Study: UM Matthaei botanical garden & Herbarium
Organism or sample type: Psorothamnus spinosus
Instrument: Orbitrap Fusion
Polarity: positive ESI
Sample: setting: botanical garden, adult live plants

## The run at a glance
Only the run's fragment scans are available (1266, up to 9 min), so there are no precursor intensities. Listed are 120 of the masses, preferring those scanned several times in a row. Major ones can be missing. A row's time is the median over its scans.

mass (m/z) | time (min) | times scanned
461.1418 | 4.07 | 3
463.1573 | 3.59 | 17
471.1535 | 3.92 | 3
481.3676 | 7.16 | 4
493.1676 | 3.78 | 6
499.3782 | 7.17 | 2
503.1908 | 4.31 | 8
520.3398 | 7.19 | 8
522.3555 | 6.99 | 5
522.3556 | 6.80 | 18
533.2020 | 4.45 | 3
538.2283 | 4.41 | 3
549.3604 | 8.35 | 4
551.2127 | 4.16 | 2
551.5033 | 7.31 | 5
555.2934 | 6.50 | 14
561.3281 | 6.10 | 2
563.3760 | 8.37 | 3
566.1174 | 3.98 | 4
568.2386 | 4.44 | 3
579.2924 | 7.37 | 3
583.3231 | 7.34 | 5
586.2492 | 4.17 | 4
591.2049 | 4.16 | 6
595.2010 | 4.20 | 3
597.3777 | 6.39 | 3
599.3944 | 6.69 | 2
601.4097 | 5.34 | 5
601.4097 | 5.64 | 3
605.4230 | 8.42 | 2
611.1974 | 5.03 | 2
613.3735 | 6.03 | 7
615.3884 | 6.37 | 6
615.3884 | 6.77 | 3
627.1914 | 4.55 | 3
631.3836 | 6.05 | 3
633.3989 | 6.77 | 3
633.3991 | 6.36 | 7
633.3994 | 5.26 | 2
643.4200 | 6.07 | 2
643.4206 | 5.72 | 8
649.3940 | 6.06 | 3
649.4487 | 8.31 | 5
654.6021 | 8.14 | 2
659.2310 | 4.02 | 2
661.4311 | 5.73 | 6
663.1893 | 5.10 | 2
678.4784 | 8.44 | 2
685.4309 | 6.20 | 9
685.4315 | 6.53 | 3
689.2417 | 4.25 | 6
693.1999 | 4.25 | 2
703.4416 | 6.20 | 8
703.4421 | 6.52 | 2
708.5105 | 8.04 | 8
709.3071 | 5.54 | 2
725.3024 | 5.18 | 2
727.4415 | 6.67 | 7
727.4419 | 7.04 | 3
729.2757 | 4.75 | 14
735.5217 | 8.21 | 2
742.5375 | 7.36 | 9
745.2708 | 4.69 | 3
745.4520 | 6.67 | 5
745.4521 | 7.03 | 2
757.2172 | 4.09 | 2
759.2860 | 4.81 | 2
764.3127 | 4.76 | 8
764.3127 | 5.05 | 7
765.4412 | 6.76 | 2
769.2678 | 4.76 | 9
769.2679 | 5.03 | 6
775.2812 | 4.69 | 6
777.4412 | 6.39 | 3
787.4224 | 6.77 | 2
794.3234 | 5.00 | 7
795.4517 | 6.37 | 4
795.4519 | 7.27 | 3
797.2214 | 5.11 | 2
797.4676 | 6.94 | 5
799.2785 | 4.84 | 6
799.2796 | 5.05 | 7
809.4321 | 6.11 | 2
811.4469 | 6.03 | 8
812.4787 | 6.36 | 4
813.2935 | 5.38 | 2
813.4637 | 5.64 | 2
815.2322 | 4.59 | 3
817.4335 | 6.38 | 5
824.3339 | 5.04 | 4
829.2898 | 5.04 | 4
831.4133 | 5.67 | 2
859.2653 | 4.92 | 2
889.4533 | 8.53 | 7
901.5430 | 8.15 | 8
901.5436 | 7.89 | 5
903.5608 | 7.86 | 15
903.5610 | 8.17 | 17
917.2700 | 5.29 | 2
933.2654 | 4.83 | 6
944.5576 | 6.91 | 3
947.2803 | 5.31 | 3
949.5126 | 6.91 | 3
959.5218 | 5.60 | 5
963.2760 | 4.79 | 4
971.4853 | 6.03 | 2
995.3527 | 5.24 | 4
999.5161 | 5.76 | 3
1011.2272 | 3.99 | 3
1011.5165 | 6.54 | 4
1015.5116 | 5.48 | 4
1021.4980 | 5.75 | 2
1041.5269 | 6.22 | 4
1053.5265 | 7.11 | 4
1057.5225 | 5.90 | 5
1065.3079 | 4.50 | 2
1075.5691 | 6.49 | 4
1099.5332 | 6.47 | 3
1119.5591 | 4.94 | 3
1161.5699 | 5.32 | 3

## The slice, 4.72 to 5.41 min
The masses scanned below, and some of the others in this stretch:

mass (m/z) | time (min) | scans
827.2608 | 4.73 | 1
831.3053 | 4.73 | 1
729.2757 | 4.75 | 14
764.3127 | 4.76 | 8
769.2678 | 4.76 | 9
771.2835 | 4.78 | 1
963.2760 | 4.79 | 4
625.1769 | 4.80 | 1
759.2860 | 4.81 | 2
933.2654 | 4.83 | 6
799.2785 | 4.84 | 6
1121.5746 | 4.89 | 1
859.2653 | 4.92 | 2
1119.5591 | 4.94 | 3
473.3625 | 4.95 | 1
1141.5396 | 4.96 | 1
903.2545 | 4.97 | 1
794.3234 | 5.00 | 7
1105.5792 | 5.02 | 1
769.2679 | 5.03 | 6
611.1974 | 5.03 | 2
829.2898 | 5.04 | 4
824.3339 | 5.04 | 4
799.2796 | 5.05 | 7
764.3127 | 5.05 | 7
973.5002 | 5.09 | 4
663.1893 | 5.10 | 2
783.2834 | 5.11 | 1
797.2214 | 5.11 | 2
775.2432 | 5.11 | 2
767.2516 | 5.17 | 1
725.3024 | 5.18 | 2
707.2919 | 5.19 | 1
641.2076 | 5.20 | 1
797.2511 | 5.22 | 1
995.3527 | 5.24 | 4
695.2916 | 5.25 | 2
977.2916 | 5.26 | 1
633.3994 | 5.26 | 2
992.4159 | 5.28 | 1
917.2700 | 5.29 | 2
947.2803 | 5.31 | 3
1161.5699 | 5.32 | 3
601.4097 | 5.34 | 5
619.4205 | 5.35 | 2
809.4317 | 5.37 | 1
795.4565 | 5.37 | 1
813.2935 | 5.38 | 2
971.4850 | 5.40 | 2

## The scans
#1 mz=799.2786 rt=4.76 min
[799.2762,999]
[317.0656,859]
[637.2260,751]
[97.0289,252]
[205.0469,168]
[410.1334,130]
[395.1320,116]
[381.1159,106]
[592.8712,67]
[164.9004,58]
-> Ion C38H48NaO17+, likely [M+Na]+ of C38H48O17; structure open. A better scan would help confirm this. Estimated probability 0.91.
Structure candidates for C38H48O17 [M+Na]+, most likely first: COc1cc(C2Oc3c(OC)cc(C=CCO)cc3C2CO)cc(OC)c1OC(CO)C(O)c1cc(OC)c(OC2OC(CO)C(O)C(O)C2O)c(OC)c1 (in silico): 0.06; COc1cc(C2OCC3C(c4cc(OC)c(OC(CO)C(O)c5cc(OC)c(OC6OC(CO)C(O)C(O)C6O)c(OC)c5)c(OC)c4)OCC23)ccc1O (in silico): 0.05; not listed: 0.89
Assigned peaks: 799.2762 = precursor; 637.2260 = C32H38NaO12+; 410.1334 = C21H23NaO7+•; 381.1159 = C16H22NaO9+; 317.0656 = C16H13O7+; 205.0469 = C9H10NaO4+; 97.0289 = C5H5O2+

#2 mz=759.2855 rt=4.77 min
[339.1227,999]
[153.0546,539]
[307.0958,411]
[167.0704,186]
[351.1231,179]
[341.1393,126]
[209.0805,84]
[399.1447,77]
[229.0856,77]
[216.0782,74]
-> Ion formula probably C38H47O16+. Estimated probability 0.81.
Assigned peaks: 399.1447 = C22H23O7+; 351.1231 = C21H19O5+; 341.1393 = C20H21O5+; 339.1227 = C20H19O5+; 307.0958 = C19H15O4+; 229.0856 = C14H13O3+; 209.0805 = C11H13O4+; 167.0704 = C9H11O3+; 153.0546 = C8H9O3+

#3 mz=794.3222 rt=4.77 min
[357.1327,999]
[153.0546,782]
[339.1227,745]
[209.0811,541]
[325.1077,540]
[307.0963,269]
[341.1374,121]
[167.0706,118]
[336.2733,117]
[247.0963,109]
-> [M+NH4]+ of C38H48O17; a weak lead is COc1cc(C(O)C(CO)Oc2c(OC)cc(C3OC(c4cc(OC)c(O)c(OC)c4)C4COCC34)cc2OC)ccc1OC1OC(CO)C(O)C(O)C1O or something close to it. Estimated probability 0.51. Class: Lignan glycosides.
Assigned peaks: 357.1327 = C20H21O6+; 341.1374 = C20H21O5+; 339.1227 = C20H19O5+; 336.2733 = C17H38NO5+; 325.1077 = C19H17O5+; 307.0963 = C19H15O4+; 247.0963 = C14H15O4+; 209.0811 = C11H13O4+; 167.0706 = C9H11O3+; 153.0546 = C8H9O3+

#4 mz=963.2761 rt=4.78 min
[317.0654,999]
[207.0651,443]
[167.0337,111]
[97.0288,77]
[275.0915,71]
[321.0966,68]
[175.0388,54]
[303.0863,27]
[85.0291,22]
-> The ion is C44H51O24+. Estimated probability 0.99. Class: Flavonoids.
Assigned peaks: 321.0966 = C16H17O7+; 317.0654 = C16H13O7+; 275.0915 = C15H15O5+; 207.0651 = C11H11O4+; 175.0388 = C10H7O3+; 167.0337 = C8H7O4+; 97.0288 = C5H5O2+

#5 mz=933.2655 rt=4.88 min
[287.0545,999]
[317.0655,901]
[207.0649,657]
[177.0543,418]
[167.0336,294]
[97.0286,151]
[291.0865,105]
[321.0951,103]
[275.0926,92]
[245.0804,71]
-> [M]+ of C43H49O23; a weak lead is Petunidin-3-coumaroyl rutinoside-5-glucoside, COc1cc(-c2[o+]c3cc(O)cc(OC4OC(CO)C(O)C(O)C4O)c3cc2OC2OC(COC3OC(C)C(OC(=O)C=Cc4ccc(O)cc4)C(O)C3O)C(O)C(O)C2O)cc(O)c1O or something close to it. Estimated probability 0.61. Class: Flavonoids.
Assigned peaks: 317.0655 = C16H13O7+; 291.0865 = C15H15O6+; 287.0545 = C15H11O6+; 275.0926 = C15H15O5+; 245.0804 = C14H13O4+; 207.0649 = C11H11O4+; 177.0543 = C10H9O3+; 167.0336 = C8H7O4+; 97.0286 = C5H5O2+

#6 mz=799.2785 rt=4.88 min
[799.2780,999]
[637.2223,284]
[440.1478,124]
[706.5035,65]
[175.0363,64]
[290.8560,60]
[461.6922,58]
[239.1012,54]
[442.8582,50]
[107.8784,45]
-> The ion is C38H48NaO17+. A better scan would help confirm this.

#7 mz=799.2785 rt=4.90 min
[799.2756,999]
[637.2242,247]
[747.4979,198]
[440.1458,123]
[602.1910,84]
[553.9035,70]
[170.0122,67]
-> Ion C38H48NaO17+, likely [M+Na]+ of C38H48O17; structure open. A better scan would help confirm this. Estimated probability 0.90.
Structure candidates for C38H48O17 [M+Na]+, most likely first: COc1cc(C2Oc3c(OC)cc(C=CCO)cc3C2CO)cc(OC)c1OC(CO)C(O)c1cc(OC)c(OC2OC(CO)C(O)C(O)C2O)c(OC)c1 (in silico): 0.06; COc1cc(C2OCC3C(c4cc(OC)c(OC(CO)C(O)c5cc(OC)c(OC6OC(CO)C(O)C(O)C6O)c(OC)c5)c(OC)c4)OCC23)ccc1O (in silico): 0.05; not listed: 0.89
Assigned peaks: 799.2756 = precursor; 637.2242 = C32H38NaO12+

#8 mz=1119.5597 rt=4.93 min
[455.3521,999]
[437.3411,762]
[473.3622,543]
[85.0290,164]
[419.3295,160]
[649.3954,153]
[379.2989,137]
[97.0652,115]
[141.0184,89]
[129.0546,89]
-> [M+H]+ of C54H86O24; a weak lead is CC1OC(OC2C(OC3C(OC4CCC5(C)C(CCC6(C)C5CC=C5C7CC(C)(COC8OC(CO)C(O)C(O)C8O)CC(=O)C7(C)CCC56C)C4(C)CO)OC(C(=O)O)C(O)C3O)OC(CO)C(O)C2O)C(O)C(O)C1O or something close to it. Estimated probability 0.51. Class: Prenol lipids.
Structure candidates for C54H86O24 [M+H]+, most likely first: CC1OC(OC2C(OC3C(OC4CCC5(C)C(CCC6(C)C5CC=C5C7CC(C)(COC8OC(CO)C(O)C(O)C8O)CC(=O)C7(C)CCC56C)C4(C)CO)OC(C(=O)O)C(O)C3O)OC(CO)C(O)C2O)C(O)C(O)C1O: 0.11; not listed: 0.89
Assigned peaks: 649.3954 = C36H57O10+; 473.3622 = C30H49O4+; 455.3521 = C30H47O3+; 437.3411 = C30H45O2+; 419.3295 = C30H43O+; 379.2989 = C27H39O+; 141.0184 = C6H5O4+; 129.0546 = C6H9O3+; 97.0652 = C6H9O+; 85.0290 = C4H5O2+

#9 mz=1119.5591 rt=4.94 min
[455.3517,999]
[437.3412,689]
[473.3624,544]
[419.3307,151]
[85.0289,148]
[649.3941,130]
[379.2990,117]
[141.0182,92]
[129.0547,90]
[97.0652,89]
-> [M+H]+ of C54H86O24; a weak lead is CC1OC(OC2C(OC3C(OC4CCC5(C)C(CCC6(C)C5CC=C5C7CC(C)(COC8OC(CO)C(O)C(O)C8O)CC(=O)C7(C)CCC56C)C4(C)CO)OC(C(=O)O)C(O)C3O)OC(CO)C(O)C2O)C(O)C(O)C1O or something close to it. Estimated probability 0.51. Class: Prenol lipids.
Structure candidates for C54H86O24 [M+H]+, most likely first: CC1OC(OC2C(OC3C(OC4CCC5(C)C(CCC6(C)C5CC=C5C7CC(C)(COC8OC(CO)C(O)C(O)C8O)CC(=O)C7(C)CCC56C)C4(C)CO)OC(C(=O)O)C(O)C3O)OC(CO)C(O)C2O)C(O)C(O)C1O: 0.11; not listed: 0.89
Assigned peaks: 649.3941 = C36H57O10+; 473.3624 = C30H49O4+; 455.3517 = C30H47O3+; 437.3412 = C30H45O2+; 419.3307 = C30H43O+; 379.2990 = C27H39O+; 141.0182 = C6H5O4+; 129.0547 = C6H9O3+; 97.0652 = C6H9O+; 85.0289 = C4H5O2+

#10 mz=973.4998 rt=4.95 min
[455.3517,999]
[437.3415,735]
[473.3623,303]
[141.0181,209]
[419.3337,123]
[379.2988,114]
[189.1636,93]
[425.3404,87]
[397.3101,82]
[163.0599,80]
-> [M+H]+ of C48H76O20; a weak lead is CC1(C)CCC2(C(=O)OC3OC(CO)C(O)C(O)C3O)CCC3(C)C(=CCC4C5(C)CCC(OC6OC(C(=O)O)C(O)C(O)C6OC6OC(CO)C(O)C(O)C6O)C(C)(CO)C5CCC43C)C2C1 or something close to it. Estimated probability 0.51.
Assigned peaks: 473.3623 = C30H49O4+; 455.3517 = C30H47O3+; 437.3415 = C30H45O2+; 425.3404 = C29H45O2+; 397.3101 = C27H41O2+; 379.2988 = C27H39O+; 189.1636 = C14H21+; 163.0599 = C6H11O5+; 141.0181 = C6H5O4+

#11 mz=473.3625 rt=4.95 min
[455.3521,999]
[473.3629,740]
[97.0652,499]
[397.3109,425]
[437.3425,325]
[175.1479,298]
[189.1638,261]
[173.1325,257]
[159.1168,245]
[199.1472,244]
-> The ion is C30H49O4+. Estimated probability 1.00.
Assigned peaks: 473.3629 = precursor; 455.3521 = C30H47O3+; 437.3425 = C30H45O2+; 397.3109 = C27H41O2+; 189.1638 = C14H21+; 175.1479 = C13H19+; 173.1325 = C13H17+; 159.1168 = C12H15+; 97.0652 = C6H9O+

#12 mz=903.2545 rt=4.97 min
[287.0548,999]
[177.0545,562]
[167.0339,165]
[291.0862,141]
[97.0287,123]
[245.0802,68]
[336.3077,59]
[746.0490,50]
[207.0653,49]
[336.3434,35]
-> Ion C42H47O22+, likely [M+H]+ of C42H46O22; structure open. Estimated probability 0.94. Class: Flavonoids.
Structure candidates for C42H46O22 [M+H]+, most likely first: COc1cc(C=CC(=O)OCC2(O)COC(OC3C(Oc4c(-c5ccc(O)cc5)oc5cc(O)cc(O)c5c4=O)OC(COC4OC(C)C(O)C(O)C4O)C(O)C3O)C2O)ccc1O (in silico): 0.21; not listed: 0.79
Assigned peaks: 291.0862 = C15H15O6+; 287.0548 = C15H11O6+; 245.0802 = C14H13O4+; 207.0653 = C11H11O4+; 177.0545 = C10H9O3+; 167.0339 = C8H7O4+; 97.0287 = C5H5O2+

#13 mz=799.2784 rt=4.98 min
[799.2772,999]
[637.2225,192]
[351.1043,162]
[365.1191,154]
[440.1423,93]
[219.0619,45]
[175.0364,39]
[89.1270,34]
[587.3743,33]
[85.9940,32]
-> This mass peaks at the same time as that of scan 3, and together they fit one molecule, C38H48O17, as [M+NH4]+ there and [M+Na]+ here. So this ion is probably C38H48NaO17+.
Structure candidates for C38H48O17 [M+Na]+, most likely first: COc1cc(C(O)C(CO)Oc2c(OC)cc(C3OCC4C(c5cc(OC)c(O)c(OC)c5)OCC34)cc2OC)ccc1OC1OC(CO)C(O)C(O)C1O (in silico): 0.13; COc1cc(C(O)C(CO)Oc2c(OC)cc(C3OC(c4cc(OC)c(O)c(OC)c4)C4COCC34)cc2OC)ccc1OC1OC(CO)C(O)C(O)C1O: 0.05; not listed: 0.82
Assigned peaks: 799.2772 = precursor; 440.1423 = C22H25NaO8+•; 365.1191 = C25H17O3+; 351.1043 = C15H20NaO8+; 219.0619 = C10H12NaO4+; 175.0364 = C8H8NaO3+

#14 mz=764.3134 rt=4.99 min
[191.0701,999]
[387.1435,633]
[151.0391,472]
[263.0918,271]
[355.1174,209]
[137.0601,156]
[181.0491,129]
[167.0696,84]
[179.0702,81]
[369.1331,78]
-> [M+NH4]+ of C37H46O16; a weak lead is COc1cc(C2OC(c3cc(OC)c(OC(CO)C(O)c4ccc(OC5OC(CO)C(O)C(O)C5O)c(OC)c4)c(OC)c3)C3COCC23)ccc1O or something close to it. Estimated probability 0.52. Class: Lignan glycosides.
Assigned peaks: 387.1435 = C21H23O7+; 369.1331 = C21H21O6+; 355.1174 = C20H19O6+; 263.0918 = C14H15O5+; 191.0701 = C11H11O3+; 181.0491 = C9H9O4+; 179.0702 = C10H11O3+; 167.0696 = C9H11O3+; 151.0391 = C8H7O3+; 137.0601 = C8H9O2+

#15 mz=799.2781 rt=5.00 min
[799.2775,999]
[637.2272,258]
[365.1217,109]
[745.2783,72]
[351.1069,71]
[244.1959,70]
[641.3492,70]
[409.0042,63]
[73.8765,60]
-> This mass peaks at the same time as that of scan 3, and together they fit one molecule, C38H48O17, as [M+NH4]+ there and [M+Na]+ here. That would make the ion C38H48NaO17+.
Structure candidates for C38H48O17 [M+Na]+, most likely first: COc1cc(C(O)C(CO)Oc2c(OC)cc(C3OCC4C(c5cc(OC)c(O)c(OC)c5)OCC34)cc2OC)ccc1OC1OC(CO)C(O)C(O)C1O (in silico): 0.10; COc1cc(C(O)C(CO)Oc2c(OC)cc(C3OC(c4cc(OC)c(O)c(OC)c4)C4COCC34)cc2OC)ccc1OC1OC(CO)C(O)C(O)C1O: 0.04; not listed: 0.86
Assigned peaks: 799.2775 = precursor; 637.2272 = C32H38NaO12+; 409.0042 = C16H9O13+

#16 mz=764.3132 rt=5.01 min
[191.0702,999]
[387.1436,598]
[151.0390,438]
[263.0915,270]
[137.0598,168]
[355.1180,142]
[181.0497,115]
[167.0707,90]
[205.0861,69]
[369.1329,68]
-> [M+NH4]+ of C37H46O16; a weak lead is COc1cc(C2OC(c3cc(OC)c(OC(CO)C(O)c4ccc(OC5OC(CO)C(O)C(O)C5O)c(OC)c4)c(OC)c3)C3COCC23)ccc1O or something close to it. Estimated probability 0.52. Class: Lignan glycosides.
Assigned peaks: 387.1436 = C21H23O7+; 369.1329 = C21H21O6+; 355.1180 = C20H19O6+; 263.0915 = C14H15O5+; 205.0861 = C12H13O3+; 191.0702 = C11H11O3+; 181.0497 = C9H9O4+; 167.0707 = C9H11O3+; 151.0390 = C8H7O3+; 137.0598 = C8H9O2+

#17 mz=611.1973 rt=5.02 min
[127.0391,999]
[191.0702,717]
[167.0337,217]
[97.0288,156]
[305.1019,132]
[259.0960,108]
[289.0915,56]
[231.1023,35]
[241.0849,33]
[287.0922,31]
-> The ion is C28H35O15+. Estimated probability 1.00.
Assigned peaks: 305.1019 = C16H17O6+; 289.0915 = C12H17O8+; 259.0960 = C15H15O4+; 191.0702 = C11H11O3+; 167.0337 = C8H7O4+; 127.0391 = C6H7O3+; 97.0288 = C5H5O2+

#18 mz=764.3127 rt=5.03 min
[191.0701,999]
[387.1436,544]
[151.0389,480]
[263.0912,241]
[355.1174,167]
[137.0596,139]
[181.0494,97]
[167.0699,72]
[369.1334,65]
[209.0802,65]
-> [M+NH4]+ of C37H46O16; a weak lead is COc1cc(C2OC(c3cc(OC)c(OC(CO)C(O)c4ccc(OC5OC(CO)C(O)C(O)C5O)c(OC)c4)c(OC)c3)C3COCC23)ccc1O or something close to it. Estimated probability 0.52. Class: Lignan glycosides.
Assigned peaks: 387.1436 = C21H23O7+; 369.1334 = C21H21O6+; 355.1174 = C20H19O6+; 263.0912 = C14H15O5+; 209.0802 = C11H13O4+; 191.0701 = C11H11O3+; 181.0494 = C9H9O4+; 167.0699 = C9H11O3+; 151.0389 = C8H7O3+; 137.0596 = C8H9O2+

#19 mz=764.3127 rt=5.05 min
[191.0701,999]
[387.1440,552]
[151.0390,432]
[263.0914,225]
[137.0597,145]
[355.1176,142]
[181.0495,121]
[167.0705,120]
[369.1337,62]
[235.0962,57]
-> [M+NH4]+ of C37H46O16; a weak lead is COc1cc(C2OC(c3cc(OC)c(OC(CO)C(O)c4ccc(OC5OC(CO)C(O)C(O)C5O)c(OC)c4)c(OC)c3)C3COCC23)ccc1O or something close to it. Estimated probability 0.52. Class: Lignan glycosides.
Assigned peaks: 387.1440 = C21H23O7+; 369.1337 = C21H21O6+; 355.1176 = C20H19O6+; 263.0914 = C14H15O5+; 235.0962 = C13H15O4+; 191.0701 = C11H11O3+; 181.0495 = C9H9O4+; 167.0705 = C9H11O3+; 151.0390 = C8H7O3+; 137.0597 = C8H9O2+

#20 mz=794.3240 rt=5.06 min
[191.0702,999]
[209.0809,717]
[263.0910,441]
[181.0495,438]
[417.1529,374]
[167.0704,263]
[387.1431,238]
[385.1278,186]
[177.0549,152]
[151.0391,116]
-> [M+NH4]+ of C38H48O17; a weak lead is COc1cc(C(O)C(CO)Oc2c(OC)cc(C3OC(c4cc(OC)c(O)c(OC)c4)C4COCC34)cc2OC)ccc1OC1OC(CO)C(O)C(O)C1O or something close to it. Estimated probability 0.52. Class: Lignan glycosides.
Assigned peaks: 417.1529 = C22H25O8+; 387.1431 = C21H23O7+; 385.1278 = C21H21O7+; 263.0910 = C14H15O5+; 209.0809 = C11H13O4+; 191.0702 = C11H11O3+; 181.0495 = C9H9O4+; 177.0549 = C10H9O3+; 167.0704 = C9H11O3+; 151.0391 = C8H7O3+

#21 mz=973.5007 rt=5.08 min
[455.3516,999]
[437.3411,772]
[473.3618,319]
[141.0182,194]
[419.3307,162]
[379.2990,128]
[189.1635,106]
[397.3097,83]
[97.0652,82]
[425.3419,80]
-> [M+H]+ of C48H76O20; a weak lead is CC1(C)CCC2(C(=O)OC3OC(CO)C(O)C(O)C3O)CCC3(C)C(=CCC4C5(C)CCC(OC6OC(C(=O)O)C(O)C(O)C6OC6OC(CO)C(O)C(O)C6O)C(C)(CO)C5CCC43C)C2C1 or something close to it. Estimated probability 0.51.
Assigned peaks: 473.3618 = C30H49O4+; 455.3516 = C30H47O3+; 437.3411 = C30H45O2+; 425.3419 = C29H45O2+; 419.3307 = C30H43O+; 397.3097 = C27H41O2+; 379.2990 = C27H39O+; 189.1635 = C14H21+; 141.0182 = C6H5O4+; 97.0652 = C6H9O+

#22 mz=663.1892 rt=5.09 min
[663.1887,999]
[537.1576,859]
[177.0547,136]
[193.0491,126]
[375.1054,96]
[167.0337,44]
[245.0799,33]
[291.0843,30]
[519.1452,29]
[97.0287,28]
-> Ion C29H36NaO16+, likely [M+Na]+ of C29H36O16; structure open. Estimated probability 0.96. Class: Cinnamic acids and derivatives.
Assigned peaks: 663.1887 = precursor; 537.1576 = C23H30NaO13+; 375.1054 = C17H20NaO8+; 193.0491 = C10H9O4+; 177.0547 = C10H9O3+; 167.0337 = C8H7O4+

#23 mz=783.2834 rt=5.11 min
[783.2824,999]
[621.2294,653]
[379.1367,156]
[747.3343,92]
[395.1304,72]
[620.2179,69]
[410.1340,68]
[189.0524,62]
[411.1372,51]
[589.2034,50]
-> Ion formula probably C35H52KO17+. Another ion of the same compound would help confirm this. Estimated probability 0.62.
Assigned peaks: 783.2824 = precursor; 621.2294 = C29H42KO12+; 589.2034 = C28H38KO11+; 410.1340 = C18H27KO8+•; 395.1304 = C14H28KO10+; 379.1367 = C14H28KO9+; 189.0524 = C6H14KO4+

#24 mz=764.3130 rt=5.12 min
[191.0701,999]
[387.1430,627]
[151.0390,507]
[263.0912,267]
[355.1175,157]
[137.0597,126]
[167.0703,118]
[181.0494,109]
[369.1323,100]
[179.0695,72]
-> [M+NH4]+ of C37H46O16; a weak lead is COc1cc(C2OC(c3cc(OC)c(OC(CO)C(O)c4ccc(OC5OC(CO)C(O)C(O)C5O)c(OC)c4)c(OC)c3)C3COCC23)ccc1O or something close to it. Estimated probability 0.52. Class: Lignan glycosides.
Assigned peaks: 387.1430 = C21H23O7+; 369.1323 = C21H21O6+; 355.1175 = C20H19O6+; 263.0912 = C14H15O5+; 191.0701 = C11H11O3+; 181.0494 = C9H9O4+; 179.0695 = C10H11O3+; 167.0703 = C9H11O3+; 151.0390 = C8H7O3+; 137.0597 = C8H9O2+

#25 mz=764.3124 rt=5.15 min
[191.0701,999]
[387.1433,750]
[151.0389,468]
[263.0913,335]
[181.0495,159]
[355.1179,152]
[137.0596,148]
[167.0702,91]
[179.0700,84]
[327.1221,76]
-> [M+NH4]+ of C37H46O16; a weak lead is COc1cc(C2OC(c3cc(OC)c(OC(CO)C(O)c4ccc(OC5OC(CO)C(O)C(O)C5O)c(OC)c4)c(OC)c3)C3COCC23)ccc1O or something close to it. Estimated probability 0.52. Class: Lignan glycosides.
Assigned peaks: 387.1433 = C21H23O7+; 355.1179 = C20H19O6+; 327.1221 = C19H19O5+; 263.0913 = C14H15O5+; 191.0701 = C11H11O3+; 181.0495 = C9H9O4+; 179.0700 = C10H11O3+; 167.0702 = C9H11O3+; 151.0389 = C8H7O3+; 137.0596 = C8H9O2+

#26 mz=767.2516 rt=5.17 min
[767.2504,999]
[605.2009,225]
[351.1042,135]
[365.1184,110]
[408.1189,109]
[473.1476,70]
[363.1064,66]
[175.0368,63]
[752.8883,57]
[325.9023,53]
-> Ion C37H44NaO16+, likely [M+Na]+ of C37H44O16; structure open. Estimated probability 0.86. Class: 2-arylbenzofuran flavonoids. A better scan would help confirm this.
Assigned peaks: 767.2504 = precursor; 605.2009 = C31H34NaO11+; 473.1476 = C15H30NaO15+; 365.1184 = C25H17O3+; 351.1042 = C15H20NaO8+; 175.0368 = C8H8NaO3+

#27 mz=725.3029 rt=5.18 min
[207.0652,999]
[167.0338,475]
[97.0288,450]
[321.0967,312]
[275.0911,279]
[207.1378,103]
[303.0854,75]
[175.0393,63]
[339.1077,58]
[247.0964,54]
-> Tentative formulas, best first: C35H49O16+, score 0.79. The first would be C35H48O16 as [M+H]+. Assuming C35H49O16+: assigned product ions: 339.1077 C16H19O8+, 321.0967 C16H17O7+, 303.0854 C16H15O6+, 275.0911 C15H15O5+, 247.0964 C14H15O4+, 207.1378 C13H19O2+, 207.0652 C11H11O4+, 175.0393 C10H7O3+, 167.0338 C8H7O4+, 97.0288 C5H5O2+.

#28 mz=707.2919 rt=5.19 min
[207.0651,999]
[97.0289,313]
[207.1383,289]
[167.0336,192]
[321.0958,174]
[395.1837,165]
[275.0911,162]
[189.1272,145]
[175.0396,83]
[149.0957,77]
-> Ion formula probably C35H47O15+. Estimated probability 0.60.
Assigned peaks: 395.1837 = C24H27O5+; 321.0958 = C16H17O7+; 275.0911 = C15H15O5+; 207.1383 = C13H19O2+; 207.0651 = C11H11O4+; 189.1272 = C13H17O+; 175.0396 = C10H7O3+; 167.0336 = C8H7O4+; 149.0957 = C10H13O+; 97.0289 = C5H5O2+

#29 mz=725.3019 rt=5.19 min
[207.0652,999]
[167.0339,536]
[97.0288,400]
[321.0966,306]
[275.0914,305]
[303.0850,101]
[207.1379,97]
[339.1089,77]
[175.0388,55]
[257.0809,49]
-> Tentative formulas, best first: C35H49O16+, score 0.83. The first would be C35H48O16 as [M+H]+. Assuming C35H49O16+: fragments: 339.1089 C16H19O8+, 321.0966 C16H17O7+, 303.0850 C16H15O6+, 275.0914 C15H15O5+, 257.0809 C15H13O4+, 207.1379 C13H19O2+, 207.0652 C11H11O4+, 175.0388 C10H7O3+, 167.0339 C8H7O4+, 97.0288 C5H5O2+.

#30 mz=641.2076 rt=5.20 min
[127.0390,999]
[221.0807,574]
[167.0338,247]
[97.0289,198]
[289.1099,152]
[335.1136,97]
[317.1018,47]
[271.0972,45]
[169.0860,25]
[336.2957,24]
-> Ion formula probably C29H37O16+. Estimated probability 0.60.
Assigned peaks: 335.1136 = C17H19O7+; 317.1018 = C17H17O6+; 271.0972 = C16H15O4+; 221.0807 = C12H13O4+; 167.0338 = C8H7O4+; 127.0390 = C6H7O3+; 97.0289 = C5H5O2+

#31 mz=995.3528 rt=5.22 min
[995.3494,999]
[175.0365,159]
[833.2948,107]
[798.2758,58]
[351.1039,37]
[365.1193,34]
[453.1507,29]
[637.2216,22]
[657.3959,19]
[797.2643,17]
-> Ion C48H60NaO21+, likely [M+Na]+ of C48H60O21; structure open. Estimated probability 0.92. Class: Lignan glycosides.
Structure candidates for C48H60O21 [M+Na]+, most likely first: COc1cc(C(O)C(CO)Oc2c(OC)cc(C3OCC4C(c5cc(OC)c(OC(CO)C(O)c6ccc(OC7OC(CO)C(O)C(O)C7O)c(OC)c6)c(OC)c5)OCC34)cc2OC)ccc1O (in silico): 0.08; COc1cc(C(O)C(CO)Oc2c(OC)cc(C3CC4OC(c5cc(OC)c(OC(CO)C(O)c6ccc(OC7OC(CO)C(O)C(O)C7O)c(OC)c6)c(OC)c5)CC4O3)cc2OC)ccc1O (in silico): 0.06; not listed: 0.86
Assigned peaks: 995.3494 = precursor; 798.2758 = C40H46O17+•; 637.2216 = C23H41O20+; 351.1039 = C15H20NaO8+; 175.0365 = C8H8NaO3+

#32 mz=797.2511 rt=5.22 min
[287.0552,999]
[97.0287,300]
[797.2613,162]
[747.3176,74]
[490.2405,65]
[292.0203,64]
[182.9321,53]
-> Ion formula probably C36H45O20+. Estimated probability 0.52.
Assigned peaks: 287.0552 = C15H11O6+; 97.0287 = C5H5O2+

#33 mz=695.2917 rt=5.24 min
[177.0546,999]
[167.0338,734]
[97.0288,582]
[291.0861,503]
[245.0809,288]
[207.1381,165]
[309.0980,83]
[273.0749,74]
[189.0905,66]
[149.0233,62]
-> Ion formula probably C34H47O15+. Estimated probability 0.70.
Assigned peaks: 309.0980 = C15H17O7+; 291.0861 = C15H15O6+; 273.0749 = C15H13O5+; 245.0809 = C14H13O4+; 207.1381 = C13H19O2+; 189.0905 = C12H13O2+; 177.0546 = C10H9O3+; 167.0338 = C8H7O4+; 149.0233 = C8H5O3+; 97.0288 = C5H5O2+

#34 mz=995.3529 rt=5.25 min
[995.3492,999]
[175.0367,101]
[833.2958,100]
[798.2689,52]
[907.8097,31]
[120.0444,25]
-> Ion C48H60NaO21+, likely [M+Na]+ of C48H60O21; structure open. Estimated probability 0.89. Class: Lignan glycosides. A better scan would help confirm this.
Structure candidates for C48H60O21 [M+Na]+, most likely first: COc1cc(C(O)C(CO)Oc2c(OC)cc(C3OCC4C(c5cc(OC)c(OC(CO)C(O)c6ccc(OC7OC(CO)C(O)C(O)C7O)c(OC)c6)c(OC)c5)OCC34)cc2OC)ccc1O (in silico): 0.06; COc1cc(C(O)C(CO)Oc2c(OC)cc(C3CC4OC(c5cc(OC)c(OC(CO)C(O)c6ccc(OC7OC(CO)C(O)C(O)C7O)c(OC)c6)c(OC)c5)CC4O3)cc2OC)ccc1O (in silico): 0.05; not listed: 0.89
Assigned peaks: 995.3492 = precursor; 833.2958 = C42H50NaO16+; 175.0367 = C8H8NaO3+

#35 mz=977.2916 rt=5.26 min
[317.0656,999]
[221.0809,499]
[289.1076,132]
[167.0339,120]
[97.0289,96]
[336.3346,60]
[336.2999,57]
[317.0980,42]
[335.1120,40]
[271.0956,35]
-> Ion formula probably C45H53O24+. Estimated probability 0.64.
Structure candidates for C45H52O24 [M+H]+, most likely first: COc1cc(-c2oc3cc(OC4OC(C)C(O)C(O)C4O)cc(O)c3c(=O)c2OC2OC(COC(=O)C=Cc3cc(OC)c(O)c(OC)c3)C(O)C(O)C2OC2OC(C)C(O)C(O)C2O)ccc1O: 0.17; not listed: 0.83
Assigned peaks: 335.1120 = C17H19O7+; 317.0980 = C24H13O+; 317.0656 = C16H13O7+; 289.1076 = C16H17O5+; 221.0809 = C12H13O4+; 167.0339 = C8H7O4+; 97.0289 = C5H5O2+

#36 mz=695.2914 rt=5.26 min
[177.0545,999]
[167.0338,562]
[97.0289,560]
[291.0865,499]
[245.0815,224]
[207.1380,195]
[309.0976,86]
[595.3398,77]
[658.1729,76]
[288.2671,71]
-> Ion formula probably C34H47O15+. Estimated probability 0.70.
Assigned peaks: 309.0976 = C15H17O7+; 291.0865 = C15H15O6+; 245.0815 = C14H13O4+; 207.1380 = C13H19O2+; 177.0545 = C10H9O3+; 167.0338 = C8H7O4+; 97.0289 = C5H5O2+

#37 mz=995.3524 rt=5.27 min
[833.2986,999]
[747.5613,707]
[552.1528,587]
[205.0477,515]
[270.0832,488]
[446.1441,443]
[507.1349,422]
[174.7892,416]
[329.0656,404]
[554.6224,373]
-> Ion C48H60NaO21+, likely [M+Na]+ of C48H60O21; structure open. Estimated probability 0.89. Class: Lignan glycosides. A better scan would help confirm this.
Structure candidates for C48H60O21 [M+Na]+, most likely first: COc1cc(C(O)C(CO)Oc2c(OC)cc(C3OCC4C(c5cc(OC)c(OC(CO)C(O)c6ccc(OC7OC(CO)C(O)C(O)C7O)c(OC)c6)c(OC)c5)OCC34)cc2OC)ccc1O (in silico): 0.06; COc1cc(C(O)C(CO)Oc2c(OC)cc(C3CC4OC(c5cc(OC)c(OC(CO)C(O)c6ccc(OC7OC(CO)C(O)C(O)C7O)c(OC)c6)c(OC)c5)CC4O3)cc2OC)ccc1O (in silico): 0.05; not listed: 0.89
Assigned peaks: 833.2986 = C42H50NaO16+; 446.1441 = C19H26O12+•; 329.0656 = C17H13O7+; 205.0477 = C9H10NaO4+

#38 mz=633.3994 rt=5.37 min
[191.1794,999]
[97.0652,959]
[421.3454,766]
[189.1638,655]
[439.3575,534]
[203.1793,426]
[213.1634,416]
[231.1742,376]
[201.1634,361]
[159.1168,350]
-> The ion is C36H57O9+. Estimated probability 1.00.
Assigned peaks: 439.3575 = C30H47O2+; 421.3454 = C30H45O+; 231.1742 = C16H23O+; 213.1634 = C16H21+; 203.1793 = C15H23+; 201.1634 = C15H21+; 191.1794 = C14H23+; 189.1638 = C14H21+; 159.1168 = C12H15+; 97.0652 = C6H9O+

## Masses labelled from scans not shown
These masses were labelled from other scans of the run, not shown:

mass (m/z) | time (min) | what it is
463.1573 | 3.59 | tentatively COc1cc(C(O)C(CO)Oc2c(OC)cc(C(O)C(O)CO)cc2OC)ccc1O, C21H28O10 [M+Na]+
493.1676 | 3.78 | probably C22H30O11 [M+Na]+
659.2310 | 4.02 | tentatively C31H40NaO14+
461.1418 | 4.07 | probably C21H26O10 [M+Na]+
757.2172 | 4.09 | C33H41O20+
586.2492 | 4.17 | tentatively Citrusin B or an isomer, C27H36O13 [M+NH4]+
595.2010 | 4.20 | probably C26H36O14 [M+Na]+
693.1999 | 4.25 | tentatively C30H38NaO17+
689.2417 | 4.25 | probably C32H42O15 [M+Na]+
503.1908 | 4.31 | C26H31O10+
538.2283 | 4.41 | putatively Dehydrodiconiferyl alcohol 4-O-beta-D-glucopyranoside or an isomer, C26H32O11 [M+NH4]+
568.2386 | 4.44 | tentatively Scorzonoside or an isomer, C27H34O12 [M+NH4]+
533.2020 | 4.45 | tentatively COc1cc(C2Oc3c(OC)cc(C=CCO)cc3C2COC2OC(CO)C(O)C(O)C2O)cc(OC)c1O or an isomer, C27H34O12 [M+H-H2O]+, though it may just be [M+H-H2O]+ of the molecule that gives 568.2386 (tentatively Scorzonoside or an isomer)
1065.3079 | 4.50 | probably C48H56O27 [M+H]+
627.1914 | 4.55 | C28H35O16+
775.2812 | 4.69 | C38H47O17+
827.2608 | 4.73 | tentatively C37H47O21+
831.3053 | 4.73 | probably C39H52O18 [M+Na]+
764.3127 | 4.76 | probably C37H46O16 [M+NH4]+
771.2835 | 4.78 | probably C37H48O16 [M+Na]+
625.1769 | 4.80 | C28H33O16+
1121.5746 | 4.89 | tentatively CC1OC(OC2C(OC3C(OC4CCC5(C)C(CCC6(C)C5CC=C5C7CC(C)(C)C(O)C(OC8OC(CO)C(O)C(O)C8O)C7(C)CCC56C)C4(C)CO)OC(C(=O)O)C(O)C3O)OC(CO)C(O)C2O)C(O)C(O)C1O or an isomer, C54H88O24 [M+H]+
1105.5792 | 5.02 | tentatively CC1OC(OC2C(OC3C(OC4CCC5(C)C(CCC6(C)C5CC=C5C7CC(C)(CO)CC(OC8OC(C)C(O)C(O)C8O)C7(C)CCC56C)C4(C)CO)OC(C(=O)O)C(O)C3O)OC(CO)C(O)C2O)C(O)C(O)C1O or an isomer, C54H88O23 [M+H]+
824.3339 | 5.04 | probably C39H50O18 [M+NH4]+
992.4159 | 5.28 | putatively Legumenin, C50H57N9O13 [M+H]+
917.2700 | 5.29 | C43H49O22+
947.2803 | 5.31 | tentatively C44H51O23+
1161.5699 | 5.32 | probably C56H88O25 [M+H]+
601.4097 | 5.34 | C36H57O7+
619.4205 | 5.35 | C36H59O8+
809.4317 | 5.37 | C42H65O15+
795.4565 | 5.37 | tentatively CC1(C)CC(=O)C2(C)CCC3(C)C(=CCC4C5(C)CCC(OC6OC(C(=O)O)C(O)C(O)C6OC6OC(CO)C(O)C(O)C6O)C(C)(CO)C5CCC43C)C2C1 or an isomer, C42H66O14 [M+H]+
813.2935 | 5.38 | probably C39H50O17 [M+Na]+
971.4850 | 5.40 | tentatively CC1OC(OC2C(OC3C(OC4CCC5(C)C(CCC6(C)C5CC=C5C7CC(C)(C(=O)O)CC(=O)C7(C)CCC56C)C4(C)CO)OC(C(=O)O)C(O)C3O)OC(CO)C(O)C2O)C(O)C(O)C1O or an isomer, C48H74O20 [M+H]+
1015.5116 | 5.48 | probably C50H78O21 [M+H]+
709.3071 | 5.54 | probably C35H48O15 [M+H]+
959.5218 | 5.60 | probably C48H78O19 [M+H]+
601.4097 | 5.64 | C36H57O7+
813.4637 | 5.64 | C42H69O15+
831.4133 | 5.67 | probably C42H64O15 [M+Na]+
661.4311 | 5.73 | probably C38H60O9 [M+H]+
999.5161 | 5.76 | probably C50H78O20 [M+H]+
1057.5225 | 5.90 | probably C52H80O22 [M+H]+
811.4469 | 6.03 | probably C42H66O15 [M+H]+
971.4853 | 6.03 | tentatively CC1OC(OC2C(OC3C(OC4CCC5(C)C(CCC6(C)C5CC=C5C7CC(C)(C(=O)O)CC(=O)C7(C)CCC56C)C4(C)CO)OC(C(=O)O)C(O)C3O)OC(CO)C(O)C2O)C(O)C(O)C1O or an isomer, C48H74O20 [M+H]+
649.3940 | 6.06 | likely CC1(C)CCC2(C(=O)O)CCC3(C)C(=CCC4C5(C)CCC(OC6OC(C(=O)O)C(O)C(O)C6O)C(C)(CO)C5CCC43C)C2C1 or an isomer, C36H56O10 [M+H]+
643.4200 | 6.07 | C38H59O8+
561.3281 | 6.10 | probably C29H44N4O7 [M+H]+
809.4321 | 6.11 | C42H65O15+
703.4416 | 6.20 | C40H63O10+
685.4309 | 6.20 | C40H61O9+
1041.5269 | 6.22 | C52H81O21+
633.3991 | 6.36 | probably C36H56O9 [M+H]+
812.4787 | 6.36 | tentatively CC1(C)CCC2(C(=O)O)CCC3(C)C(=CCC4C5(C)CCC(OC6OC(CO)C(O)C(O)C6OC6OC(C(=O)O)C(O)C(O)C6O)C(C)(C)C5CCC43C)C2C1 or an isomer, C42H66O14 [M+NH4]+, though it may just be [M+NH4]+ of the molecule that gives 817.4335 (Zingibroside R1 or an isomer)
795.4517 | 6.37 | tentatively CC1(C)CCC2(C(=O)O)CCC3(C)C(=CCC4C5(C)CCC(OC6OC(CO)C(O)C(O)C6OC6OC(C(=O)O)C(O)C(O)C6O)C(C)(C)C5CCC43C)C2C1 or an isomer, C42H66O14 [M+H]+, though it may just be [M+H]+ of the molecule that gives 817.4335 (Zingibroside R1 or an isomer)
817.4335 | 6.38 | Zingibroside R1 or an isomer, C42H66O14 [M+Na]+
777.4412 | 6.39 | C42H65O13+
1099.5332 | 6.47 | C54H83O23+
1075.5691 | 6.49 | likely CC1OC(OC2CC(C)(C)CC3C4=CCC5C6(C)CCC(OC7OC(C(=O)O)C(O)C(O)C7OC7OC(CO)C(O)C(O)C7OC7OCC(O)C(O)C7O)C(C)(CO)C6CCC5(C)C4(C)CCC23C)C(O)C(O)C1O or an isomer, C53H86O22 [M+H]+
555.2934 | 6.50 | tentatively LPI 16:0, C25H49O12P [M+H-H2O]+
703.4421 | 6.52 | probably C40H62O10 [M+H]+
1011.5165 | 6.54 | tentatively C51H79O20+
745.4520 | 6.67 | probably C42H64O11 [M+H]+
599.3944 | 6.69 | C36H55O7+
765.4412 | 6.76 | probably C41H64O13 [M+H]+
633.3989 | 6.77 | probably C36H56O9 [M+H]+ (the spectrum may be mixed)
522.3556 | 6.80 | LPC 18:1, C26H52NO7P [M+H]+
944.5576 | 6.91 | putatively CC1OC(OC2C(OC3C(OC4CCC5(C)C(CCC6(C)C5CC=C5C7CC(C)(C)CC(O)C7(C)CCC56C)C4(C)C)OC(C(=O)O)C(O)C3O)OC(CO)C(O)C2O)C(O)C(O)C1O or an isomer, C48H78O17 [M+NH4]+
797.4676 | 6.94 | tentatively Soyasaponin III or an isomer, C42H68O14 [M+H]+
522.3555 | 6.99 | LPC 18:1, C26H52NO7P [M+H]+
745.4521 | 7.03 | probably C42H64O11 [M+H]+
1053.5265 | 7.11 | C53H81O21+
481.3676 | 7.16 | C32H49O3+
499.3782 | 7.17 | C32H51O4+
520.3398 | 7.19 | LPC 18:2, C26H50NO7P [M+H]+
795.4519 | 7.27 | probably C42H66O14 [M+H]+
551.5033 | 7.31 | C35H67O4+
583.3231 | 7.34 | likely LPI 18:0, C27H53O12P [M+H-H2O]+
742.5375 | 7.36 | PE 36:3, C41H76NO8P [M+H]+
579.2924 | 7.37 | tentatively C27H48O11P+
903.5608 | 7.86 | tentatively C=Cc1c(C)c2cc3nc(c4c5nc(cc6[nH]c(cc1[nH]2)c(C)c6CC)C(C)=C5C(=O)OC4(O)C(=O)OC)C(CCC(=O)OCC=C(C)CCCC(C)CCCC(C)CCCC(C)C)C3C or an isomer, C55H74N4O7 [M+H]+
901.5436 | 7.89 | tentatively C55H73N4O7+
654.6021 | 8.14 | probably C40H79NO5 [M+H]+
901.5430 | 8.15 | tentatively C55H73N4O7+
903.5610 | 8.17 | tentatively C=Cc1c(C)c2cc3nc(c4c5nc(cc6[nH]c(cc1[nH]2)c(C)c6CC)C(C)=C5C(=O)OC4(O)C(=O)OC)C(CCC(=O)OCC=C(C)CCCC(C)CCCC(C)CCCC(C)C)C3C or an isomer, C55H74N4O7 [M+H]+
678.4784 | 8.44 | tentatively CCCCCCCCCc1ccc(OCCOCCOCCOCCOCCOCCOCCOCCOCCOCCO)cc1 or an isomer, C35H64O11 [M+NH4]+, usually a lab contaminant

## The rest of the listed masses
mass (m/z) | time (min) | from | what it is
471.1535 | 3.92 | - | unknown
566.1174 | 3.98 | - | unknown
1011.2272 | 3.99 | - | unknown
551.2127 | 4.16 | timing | probably [M+H-H2O]+ of the molecule that gives 586.2492 (tentatively Citrusin B or an isomer)
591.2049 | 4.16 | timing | probably [M+Na]+ of the molecule that gives 586.2492 (tentatively Citrusin B or an isomer)
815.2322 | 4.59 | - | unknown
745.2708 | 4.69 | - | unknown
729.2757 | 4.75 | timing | probably [M+H-H2O]+ of the molecule that gives 764.3127 (C37H46O16)
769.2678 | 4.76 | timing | probably [M+Na]+ of the molecule that gives 764.3127 (C37H46O16)
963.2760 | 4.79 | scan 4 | C44H51O24+
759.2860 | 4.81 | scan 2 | tentatively C38H47O16+
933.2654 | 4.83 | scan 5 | tentatively Petunidin-3-coumaroyl rutinoside-5-glucoside or an isomer, C43H49O23 [M]+
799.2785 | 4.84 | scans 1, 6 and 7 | probably C38H48O17 [M+Na]+
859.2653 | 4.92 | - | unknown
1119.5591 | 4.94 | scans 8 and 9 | tentatively CC1OC(OC2C(OC3C(OC4CCC5(C)C(CCC6(C)C5CC=C5C7CC(C)(COC8OC(CO)C(O)C(O)C8O)CC(=O)C7(C)CCC56C)C4(C)CO)OC(C(=O)O)C(O)C3O)OC(CO)C(O)C2O)C(O)C(O)C1O or an isomer, C54H86O24 [M+H]+
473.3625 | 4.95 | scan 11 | C30H49O4+
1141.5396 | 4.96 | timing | probably [M+Na]+ of the molecule that gives 1119.5591 (C54H86O24)
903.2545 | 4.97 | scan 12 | probably C42H46O22 [M+H]+
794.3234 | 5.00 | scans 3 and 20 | tentatively COc1cc(C(O)C(CO)Oc2c(OC)cc(C3OC(c4cc(OC)c(O)c(OC)c4)C4COCC34)cc2OC)ccc1OC1OC(CO)C(O)C(O)C1O or an isomer, C38H48O17 [M+NH4]+
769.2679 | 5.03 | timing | probably [M+Na]+ of the molecule that gives 764.3127 (C37H46O16)
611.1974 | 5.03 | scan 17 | C28H35O15+
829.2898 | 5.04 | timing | probably [M+Na]+ of the molecule that gives 824.3339 (C39H50O18)
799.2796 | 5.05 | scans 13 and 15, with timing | probably [M+Na]+ of the molecule that gives 794.3234 (C38H48O17)
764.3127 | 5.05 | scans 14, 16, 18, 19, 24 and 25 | tentatively COc1cc(C2OC(c3cc(OC)c(OC(CO)C(O)c4ccc(OC5OC(CO)C(O)C(O)C5O)c(OC)c4)c(OC)c3)C3COCC23)ccc1O or an isomer, C37H46O16 [M+NH4]+
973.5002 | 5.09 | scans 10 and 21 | tentatively CC1(C)CCC2(C(=O)OC3OC(CO)C(O)C(O)C3O)CCC3(C)C(=CCC4C5(C)CCC(OC6OC(C(=O)O)C(O)C(O)C6OC6OC(CO)C(O)C(O)C6O)C(C)(CO)C5CCC43C)C2C1 or an isomer, C48H76O20 [M+H]+
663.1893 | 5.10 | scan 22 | probably C29H36O16 [M+Na]+
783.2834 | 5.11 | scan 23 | tentatively C35H52KO17+
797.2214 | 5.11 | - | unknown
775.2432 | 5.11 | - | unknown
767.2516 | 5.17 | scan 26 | probably C37H44O16 [M+Na]+
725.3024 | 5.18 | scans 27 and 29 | unknown
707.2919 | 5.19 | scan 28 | tentatively C35H47O15+
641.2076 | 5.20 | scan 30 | tentatively C29H37O16+
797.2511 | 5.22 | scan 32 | tentatively C36H45O20+
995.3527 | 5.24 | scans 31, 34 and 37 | probably C48H60O21 [M+Na]+
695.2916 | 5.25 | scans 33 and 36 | tentatively C34H47O15+
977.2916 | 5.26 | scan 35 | tentatively C45H53O24+
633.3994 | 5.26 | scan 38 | C36H57O9+
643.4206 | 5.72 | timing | probably [M+H-H2O]+ of the molecule that gives 661.4311 (C38H60O9)
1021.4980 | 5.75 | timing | probably [M+Na]+ of the molecule that gives 999.5161 (C50H78O20)
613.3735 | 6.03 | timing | probably [M+H-2H2O]+ of the molecule that gives 649.3940 (C36H56O10)
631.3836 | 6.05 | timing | probably [M+H-H2O]+ of the molecule that gives 649.3940 (C36H56O10)
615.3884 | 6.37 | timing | probably [M+H-H2O]+ of the molecule that gives 633.3991 (C36H56O9)
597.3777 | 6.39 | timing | probably [M+H-2H2O]+ of the molecule that gives 633.3991 (C36H56O9)
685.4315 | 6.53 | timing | probably [M+H-H2O]+ of the molecule that gives 703.4421 (C40H62O10)
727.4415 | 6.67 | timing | probably [M+H-H2O]+ of the molecule that gives 745.4520 (C42H64O11)
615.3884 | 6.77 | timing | probably [M+H-H2O]+ of the molecule that gives 633.3989 (C36H56O9)
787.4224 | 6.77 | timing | probably [M+Na]+ of the molecule that gives 765.4412 (C41H64O13)
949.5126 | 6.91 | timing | probably [M+Na]+ of the molecule that gives 944.5576 (C48H78O17)
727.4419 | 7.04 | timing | probably [M+H-H2O]+ of the molecule that gives 745.4521 (C42H64O11)
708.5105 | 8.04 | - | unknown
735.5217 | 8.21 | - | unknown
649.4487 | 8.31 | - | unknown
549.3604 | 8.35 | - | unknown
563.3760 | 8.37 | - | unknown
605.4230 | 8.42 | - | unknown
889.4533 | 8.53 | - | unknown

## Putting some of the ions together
- At 4.17 min, 3 masses probably come from one molecule, tentatively Citrusin B or an isomer (C27H36O13): 586.2492 [M+NH4]+, 591.2049 [M+Na]+ and 551.2127 [M+H-H2O]+.
- At 4.76 min, 3 masses probably come from one molecule, C37H46O16: 764.3127 [M+NH4]+, 769.2678 [M+Na]+ and 729.2757 [M+H-H2O]+.
- At 4.94 min, 2 masses probably come from one molecule, tentatively CC1OC(OC2C(OC3C(OC4CCC5(C)C(CCC6(C)C5CC=C5C7CC(C)(COC8OC(CO)C(O)C(O)C8O)CC(=O)C7(C)CCC56C)C4(C)CO)OC(C(=O)O)C(O)C3O)OC(CO)C(O)C2O)C(O)C(O)C1O or an isomer (C54H86O24): 1119.5591 [M+H]+ and 1141.5396 [M+Na]+.
- At 5.00 min, 2 masses probably come from one molecule, tentatively COc1cc(C(O)C(CO)Oc2c(OC)cc(C3OC(c4cc(OC)c(O)c(OC)c4)C4COCC34)cc2OC)ccc1OC1OC(CO)C(O)C(O)C1O or an isomer (C38H48O17): 794.3234 [M+NH4]+ and 799.2796 [M+Na]+.
- At 5.04 min, 2 masses probably come from one molecule, C39H50O18: 824.3339 [M+NH4]+ and 829.2898 [M+Na]+.
- At 5.05 min, 2 masses probably come from one molecule, tentatively COc1cc(C2OC(c3cc(OC)c(OC(CO)C(O)c4ccc(OC5OC(CO)C(O)C(O)C5O)c(OC)c4)c(OC)c3)C3COCC23)ccc1O or an isomer (C37H46O16): 764.3127 [M+NH4]+ and 769.2679 [M+Na]+.
- At 5.73 min, 2 masses probably come from one molecule, C38H60O9: 661.4311 [M+H]+ and 643.4206 [M+H-H2O]+.
- At 5.76 min, 2 masses probably come from one molecule, C50H78O20: 999.5161 [M+H]+ and 1021.4980 [M+Na]+.
- At 6.06 min, 3 masses probably come from one molecule, likely CC1(C)CCC2(C(=O)O)CCC3(C)C(=CCC4C5(C)CCC(OC6OC(C(=O)O)C(O)C(O)C6O)C(C)(CO)C5CCC43C)C2C1 or an isomer (C36H56O10): 649.3940 [M+H]+, 631.3836 [M+H-H2O]+ and 613.3735 [M+H-2H2O]+.
- At 6.36 min, 3 masses probably come from one molecule, C36H56O9: 633.3991 [M+H]+, 615.3884 [M+H-H2O]+ and 597.3777 [M+H-2H2O]+.
- At 6.52 min, 2 masses probably come from one molecule, C40H62O10: 703.4421 [M+H]+ and 685.4315 [M+H-H2O]+.
- At 6.67 min, 2 masses probably come from one molecule, C42H64O11: 745.4520 [M+H]+ and 727.4415 [M+H-H2O]+.
- At 6.76 min, 2 masses probably come from one molecule, C41H64O13: 765.4412 [M+H]+ and 787.4224 [M+Na]+.
- At 6.77 min, 2 masses probably come from one molecule, C36H56O9: 633.3989 [M+H]+ and 615.3884 [M+H-H2O]+.
- At 6.91 min, 2 masses probably come from one molecule, putatively CC1OC(OC2C(OC3C(OC4CCC5(C)C(CCC6(C)C5CC=C5C7CC(C)(C)CC(O)C7(C)CCC56C)C4(C)C)OC(C(=O)O)C(O)C3O)OC(CO)C(O)C2O)C(O)C(O)C1O or an isomer (C48H78O17): 944.5576 [M+NH4]+ and 949.5126 [M+Na]+.
- At 7.03 min, 2 masses probably come from one molecule, C42H64O11: 745.4521 [M+H]+ and 727.4419 [M+H-H2O]+.